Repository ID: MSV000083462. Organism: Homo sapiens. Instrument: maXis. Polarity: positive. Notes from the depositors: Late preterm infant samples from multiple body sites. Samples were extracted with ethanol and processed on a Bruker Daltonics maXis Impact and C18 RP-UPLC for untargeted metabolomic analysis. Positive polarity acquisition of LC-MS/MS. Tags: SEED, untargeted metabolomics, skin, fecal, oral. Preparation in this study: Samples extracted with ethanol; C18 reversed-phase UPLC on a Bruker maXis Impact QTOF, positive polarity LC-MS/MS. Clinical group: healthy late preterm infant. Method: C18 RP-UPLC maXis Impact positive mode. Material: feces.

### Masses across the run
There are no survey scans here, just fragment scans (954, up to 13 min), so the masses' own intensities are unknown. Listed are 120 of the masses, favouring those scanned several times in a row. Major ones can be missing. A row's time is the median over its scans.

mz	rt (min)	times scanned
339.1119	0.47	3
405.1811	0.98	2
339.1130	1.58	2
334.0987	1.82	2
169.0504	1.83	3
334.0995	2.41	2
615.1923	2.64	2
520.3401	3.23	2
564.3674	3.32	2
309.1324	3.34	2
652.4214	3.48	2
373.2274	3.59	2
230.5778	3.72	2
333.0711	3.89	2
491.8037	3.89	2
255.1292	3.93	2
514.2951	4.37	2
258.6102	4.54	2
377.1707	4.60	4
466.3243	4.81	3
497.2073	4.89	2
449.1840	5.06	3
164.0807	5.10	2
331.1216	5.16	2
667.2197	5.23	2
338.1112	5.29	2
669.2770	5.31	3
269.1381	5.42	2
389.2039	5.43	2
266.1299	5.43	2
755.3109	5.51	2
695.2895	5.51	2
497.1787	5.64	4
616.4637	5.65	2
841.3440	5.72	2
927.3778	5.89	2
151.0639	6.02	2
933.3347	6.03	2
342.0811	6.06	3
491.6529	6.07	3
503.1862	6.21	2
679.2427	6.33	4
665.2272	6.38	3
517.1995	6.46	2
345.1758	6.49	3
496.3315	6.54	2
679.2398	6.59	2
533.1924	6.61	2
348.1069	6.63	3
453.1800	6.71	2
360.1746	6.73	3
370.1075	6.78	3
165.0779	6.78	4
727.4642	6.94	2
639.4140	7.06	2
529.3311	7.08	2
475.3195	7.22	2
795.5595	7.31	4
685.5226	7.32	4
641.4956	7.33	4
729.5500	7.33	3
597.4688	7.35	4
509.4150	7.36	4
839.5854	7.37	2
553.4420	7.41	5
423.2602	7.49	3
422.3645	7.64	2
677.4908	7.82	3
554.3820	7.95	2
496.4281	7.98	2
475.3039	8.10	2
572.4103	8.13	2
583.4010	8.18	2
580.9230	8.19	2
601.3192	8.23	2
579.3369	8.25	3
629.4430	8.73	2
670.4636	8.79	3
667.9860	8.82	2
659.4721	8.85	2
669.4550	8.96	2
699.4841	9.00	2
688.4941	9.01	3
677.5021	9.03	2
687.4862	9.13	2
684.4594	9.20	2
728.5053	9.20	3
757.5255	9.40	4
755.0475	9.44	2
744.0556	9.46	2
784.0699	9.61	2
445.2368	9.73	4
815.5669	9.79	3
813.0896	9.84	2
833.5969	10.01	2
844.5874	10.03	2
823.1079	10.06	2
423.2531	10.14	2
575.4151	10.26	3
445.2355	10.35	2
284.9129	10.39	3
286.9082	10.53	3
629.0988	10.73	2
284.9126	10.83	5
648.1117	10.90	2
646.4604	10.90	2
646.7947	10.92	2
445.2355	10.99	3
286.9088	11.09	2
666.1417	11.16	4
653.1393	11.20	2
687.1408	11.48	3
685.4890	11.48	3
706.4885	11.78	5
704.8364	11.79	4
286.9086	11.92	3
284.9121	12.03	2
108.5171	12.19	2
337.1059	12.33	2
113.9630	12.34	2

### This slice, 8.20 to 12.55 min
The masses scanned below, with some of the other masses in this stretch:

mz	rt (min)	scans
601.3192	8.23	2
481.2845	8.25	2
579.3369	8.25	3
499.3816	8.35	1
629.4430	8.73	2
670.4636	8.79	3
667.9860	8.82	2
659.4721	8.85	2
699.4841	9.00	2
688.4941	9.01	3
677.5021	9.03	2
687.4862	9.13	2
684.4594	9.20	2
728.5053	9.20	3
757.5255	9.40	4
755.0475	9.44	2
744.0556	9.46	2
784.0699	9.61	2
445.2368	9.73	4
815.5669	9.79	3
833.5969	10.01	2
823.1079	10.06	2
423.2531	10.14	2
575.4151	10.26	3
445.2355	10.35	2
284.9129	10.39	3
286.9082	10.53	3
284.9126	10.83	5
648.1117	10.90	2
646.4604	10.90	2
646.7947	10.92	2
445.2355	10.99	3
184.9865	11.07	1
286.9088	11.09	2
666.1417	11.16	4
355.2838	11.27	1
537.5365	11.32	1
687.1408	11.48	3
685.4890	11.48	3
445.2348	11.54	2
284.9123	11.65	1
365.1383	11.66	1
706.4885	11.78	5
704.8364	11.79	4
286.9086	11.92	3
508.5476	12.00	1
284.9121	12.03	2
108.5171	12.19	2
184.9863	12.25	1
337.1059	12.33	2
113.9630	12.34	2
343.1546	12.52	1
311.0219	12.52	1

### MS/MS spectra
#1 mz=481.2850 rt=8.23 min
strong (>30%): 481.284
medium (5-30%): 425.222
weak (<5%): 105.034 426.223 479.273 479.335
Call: Best ion formula, uncertain: C32H37N2O2+. This scan alone may not settle the call.
Peaks: 105.034 C7H5O+ | 425.222 C28H29N2O2+ (C4H8 lost) | 481.284 C32H37N2O2+ precursor
Possible structures for C32H36N2O2 [M+H]+ (probability): 0.06 4-[4-(4-butoxyanilino)phenyl]-N-(4-butoxyphenyl)aniline, CCCCOc1ccc(Nc2ccc(-c3ccc(Nc4ccc(OCCCC)cc4)cc3)cc2)cc1 | 0.05 CCCCn1c2cc3c(=O)c4c(C)cc(C)cc4n(CCCC)c3cc2c(=O)c2c(C)cc(C)cc21 | 0.03 2,5,9-tributyl-12H-quinolino[2,3-b]acridine-7,14-dione, CCCCc1ccc2[nH]c3cc4c(=O)c5cc(CCCC)ccc5n(CCCC)c4cc3c(=O)c2c1 | 0.86 not listed

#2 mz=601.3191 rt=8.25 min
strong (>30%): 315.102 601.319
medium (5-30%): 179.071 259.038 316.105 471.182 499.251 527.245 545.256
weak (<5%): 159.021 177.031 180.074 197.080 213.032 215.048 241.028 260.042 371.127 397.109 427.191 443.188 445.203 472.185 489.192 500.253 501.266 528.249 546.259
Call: Best ion formula, uncertain: C28H51NaO10P+. This scan alone may not settle the call.

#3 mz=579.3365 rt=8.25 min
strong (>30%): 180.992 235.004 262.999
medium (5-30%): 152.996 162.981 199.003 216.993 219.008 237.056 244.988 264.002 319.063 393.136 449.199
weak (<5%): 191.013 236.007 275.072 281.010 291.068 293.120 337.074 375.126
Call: Best ion formula, uncertain: C28H52O10P+. This scan alone may not settle the call.

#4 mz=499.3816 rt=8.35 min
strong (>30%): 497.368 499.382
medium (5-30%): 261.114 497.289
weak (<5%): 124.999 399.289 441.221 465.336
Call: Best ion formula, uncertain: C32H51O4+. This scan alone may not settle the call.

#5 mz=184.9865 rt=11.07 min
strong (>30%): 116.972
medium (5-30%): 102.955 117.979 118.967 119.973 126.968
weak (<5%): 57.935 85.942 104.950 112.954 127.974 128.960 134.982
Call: Likely inorganic or metal-containing ion.

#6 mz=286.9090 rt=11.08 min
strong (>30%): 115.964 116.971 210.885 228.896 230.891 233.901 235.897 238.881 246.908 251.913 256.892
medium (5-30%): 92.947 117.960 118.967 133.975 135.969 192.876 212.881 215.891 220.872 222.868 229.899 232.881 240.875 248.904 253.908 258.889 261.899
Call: Likely inorganic or metal-containing ion.

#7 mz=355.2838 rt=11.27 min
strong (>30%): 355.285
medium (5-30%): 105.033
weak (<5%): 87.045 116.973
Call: Best ion formula, uncertain: C21H39O4+.
Peaks: 87.045 C4H7O2+ | 105.033 C7H5O+ | 355.285 C21H39O4+ precursor

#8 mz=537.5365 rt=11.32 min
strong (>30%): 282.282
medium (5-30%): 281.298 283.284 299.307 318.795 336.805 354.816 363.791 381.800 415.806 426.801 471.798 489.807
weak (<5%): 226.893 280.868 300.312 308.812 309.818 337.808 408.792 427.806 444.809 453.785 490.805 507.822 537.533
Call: Tentatively N-[2-(hexadecanoylamino)ethyl]hexadecanamide, CCCCCCCCCCCCCCCC(=O)NCCNC(=O)CCCCCCCCCCCCCCC or a related isomer (C34H68N2O2, [M+H]+).
Peaks: 281.298 C18H37N2+ | 282.282 C18H36NO+ | 299.307 C18H39N2O+ | 537.533 C34H69N2O2+ precursor

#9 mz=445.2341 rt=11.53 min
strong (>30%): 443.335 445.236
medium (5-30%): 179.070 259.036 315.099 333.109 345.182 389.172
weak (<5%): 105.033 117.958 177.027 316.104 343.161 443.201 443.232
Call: Best ion formula, uncertain: C20H39NaO7P+.

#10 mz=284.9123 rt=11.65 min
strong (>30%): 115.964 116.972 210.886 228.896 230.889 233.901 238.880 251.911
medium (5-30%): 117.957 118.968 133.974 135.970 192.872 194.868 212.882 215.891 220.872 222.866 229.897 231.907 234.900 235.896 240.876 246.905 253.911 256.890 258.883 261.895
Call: Likely inorganic or metal-containing ion.

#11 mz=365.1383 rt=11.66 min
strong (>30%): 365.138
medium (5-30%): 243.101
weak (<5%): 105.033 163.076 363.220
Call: Best ion formula, uncertain: C20H22NaO5+. This scan alone may not settle the call.
Peaks: 105.033 C7H5O+ | 163.076 C10H11O2+ | 365.138 C20H22NaO5+ precursor

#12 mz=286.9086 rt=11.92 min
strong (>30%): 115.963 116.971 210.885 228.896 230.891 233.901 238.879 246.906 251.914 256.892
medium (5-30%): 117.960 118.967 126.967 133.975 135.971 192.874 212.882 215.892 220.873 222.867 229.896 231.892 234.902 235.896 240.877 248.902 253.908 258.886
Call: Likely inorganic or metal-containing ion.

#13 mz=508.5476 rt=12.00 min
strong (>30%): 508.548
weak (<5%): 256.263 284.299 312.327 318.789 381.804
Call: The ion is C34H70NO+. This scan alone may not settle the call.

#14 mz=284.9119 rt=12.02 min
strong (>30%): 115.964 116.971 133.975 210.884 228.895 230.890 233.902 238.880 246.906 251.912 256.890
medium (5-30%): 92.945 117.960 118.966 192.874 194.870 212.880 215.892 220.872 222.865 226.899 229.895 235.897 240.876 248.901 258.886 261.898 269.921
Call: Likely inorganic or metal-containing ion.

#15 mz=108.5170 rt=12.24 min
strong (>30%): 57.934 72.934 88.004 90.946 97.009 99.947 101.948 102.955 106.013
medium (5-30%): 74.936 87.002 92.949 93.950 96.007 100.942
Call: Likely inorganic or metal-containing ion. This scan alone may not settle the call.

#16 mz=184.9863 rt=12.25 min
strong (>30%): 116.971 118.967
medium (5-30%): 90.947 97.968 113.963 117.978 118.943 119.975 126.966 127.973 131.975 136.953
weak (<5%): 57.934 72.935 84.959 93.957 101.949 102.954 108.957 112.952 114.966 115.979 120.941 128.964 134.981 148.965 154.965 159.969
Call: Likely inorganic or metal-containing ion.

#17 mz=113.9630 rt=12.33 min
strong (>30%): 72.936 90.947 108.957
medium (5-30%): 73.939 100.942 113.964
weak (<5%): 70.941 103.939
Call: Likely inorganic or metal-containing ion.

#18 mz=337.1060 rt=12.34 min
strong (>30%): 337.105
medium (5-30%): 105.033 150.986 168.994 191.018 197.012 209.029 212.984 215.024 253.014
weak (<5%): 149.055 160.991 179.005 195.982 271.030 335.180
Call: Best ion formula, uncertain: C18H18NaO5+. This scan alone may not settle the call.

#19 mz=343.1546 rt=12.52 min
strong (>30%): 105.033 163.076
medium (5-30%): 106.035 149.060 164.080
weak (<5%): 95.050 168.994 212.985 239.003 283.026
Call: [M+H]+ of C20H22O5; best candidate, uncertain: Di(propylene glycol) dibenzoate, CC(COCC(C)OC(=O)c1ccccc1)OC(=O)c1ccccc1.
Peaks: 105.033 C7H5O+ | 149.060 C9H9O2+ | 163.076 C10H11O2+
Possible structures for C20H22O5 [M+H]+ (probability): 0.59 Di(propylene glycol) dibenzoate, CC(COCC(C)OC(=O)c1ccccc1)OC(=O)c1ccccc1 | 0.11 2-(2-benzoyloxypropoxy)propyl benzoate, CC(COC(=O)c1ccccc1)OCC(C)OC(=O)c1ccccc1 | 0.10 3-(3-benzoyloxypropoxy)propyl benzoate, O=C(OCCCOCCCOC(=O)c1ccccc1)c1ccccc1 | 0.09 2-(1-benzoyloxypropan-2-yloxy)propyl benzoate, CC(COC(=O)c1ccccc1)OC(C)COC(=O)c1ccccc1 | 0.11 not listed

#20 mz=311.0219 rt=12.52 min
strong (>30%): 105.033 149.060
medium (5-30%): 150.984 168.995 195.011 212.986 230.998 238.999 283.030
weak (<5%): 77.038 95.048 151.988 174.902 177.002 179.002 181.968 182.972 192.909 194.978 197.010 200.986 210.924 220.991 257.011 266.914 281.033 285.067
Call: Formula candidates: C13H11O7S+ 0.40. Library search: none.

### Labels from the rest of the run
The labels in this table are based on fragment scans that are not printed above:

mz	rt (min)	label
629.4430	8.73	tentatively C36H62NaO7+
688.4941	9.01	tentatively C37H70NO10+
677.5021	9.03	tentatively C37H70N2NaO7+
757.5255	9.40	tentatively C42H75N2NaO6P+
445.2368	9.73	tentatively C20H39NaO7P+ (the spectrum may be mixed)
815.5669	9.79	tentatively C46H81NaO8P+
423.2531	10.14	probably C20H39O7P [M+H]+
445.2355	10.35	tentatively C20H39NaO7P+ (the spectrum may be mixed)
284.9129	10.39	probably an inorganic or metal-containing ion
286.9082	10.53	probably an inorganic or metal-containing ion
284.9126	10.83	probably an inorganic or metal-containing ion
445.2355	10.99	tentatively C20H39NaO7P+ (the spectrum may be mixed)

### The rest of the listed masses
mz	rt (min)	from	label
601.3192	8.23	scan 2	tentatively C28H51NaO10P+
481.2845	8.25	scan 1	tentatively C32H37N2O2+
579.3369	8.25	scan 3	tentatively C28H52O10P+
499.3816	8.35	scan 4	tentatively C32H51O4+
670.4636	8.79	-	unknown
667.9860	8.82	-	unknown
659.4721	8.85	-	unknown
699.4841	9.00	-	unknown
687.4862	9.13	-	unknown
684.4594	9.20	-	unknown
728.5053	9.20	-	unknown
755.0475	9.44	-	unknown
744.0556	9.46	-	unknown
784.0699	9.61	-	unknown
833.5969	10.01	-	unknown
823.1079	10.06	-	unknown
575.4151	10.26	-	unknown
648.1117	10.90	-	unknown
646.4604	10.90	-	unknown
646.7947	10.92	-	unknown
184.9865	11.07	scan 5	probably an inorganic or metal-containing ion
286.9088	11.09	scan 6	probably an inorganic or metal-containing ion
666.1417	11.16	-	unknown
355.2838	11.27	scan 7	tentatively C21H39O4+
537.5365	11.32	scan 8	tentatively N-[2-(hexadecanoylamino)ethyl]hexadecanamide or an isomer, C34H68N2O2 [M+H]+, usually a lab contaminant
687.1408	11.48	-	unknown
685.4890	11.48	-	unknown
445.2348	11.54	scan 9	tentatively C20H39NaO7P+
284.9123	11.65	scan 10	probably an inorganic or metal-containing ion
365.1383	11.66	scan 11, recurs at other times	tentatively C20H22NaO5+ (perhaps background, or a peak's tail)
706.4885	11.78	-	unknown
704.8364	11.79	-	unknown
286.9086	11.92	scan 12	probably an inorganic or metal-containing ion
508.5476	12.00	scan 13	probably C34H70NO+
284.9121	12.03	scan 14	probably an inorganic or metal-containing ion
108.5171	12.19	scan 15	probably an inorganic or metal-containing ion
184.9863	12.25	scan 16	probably an inorganic or metal-containing ion
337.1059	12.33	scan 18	tentatively C18H18NaO5+
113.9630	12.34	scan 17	probably an inorganic or metal-containing ion
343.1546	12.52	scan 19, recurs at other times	tentatively Di(propylene glycol) dibenzoate, C20H22O5 [M+H]+, usually a lab contaminant (perhaps background, or a peak's tail)
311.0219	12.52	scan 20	unknown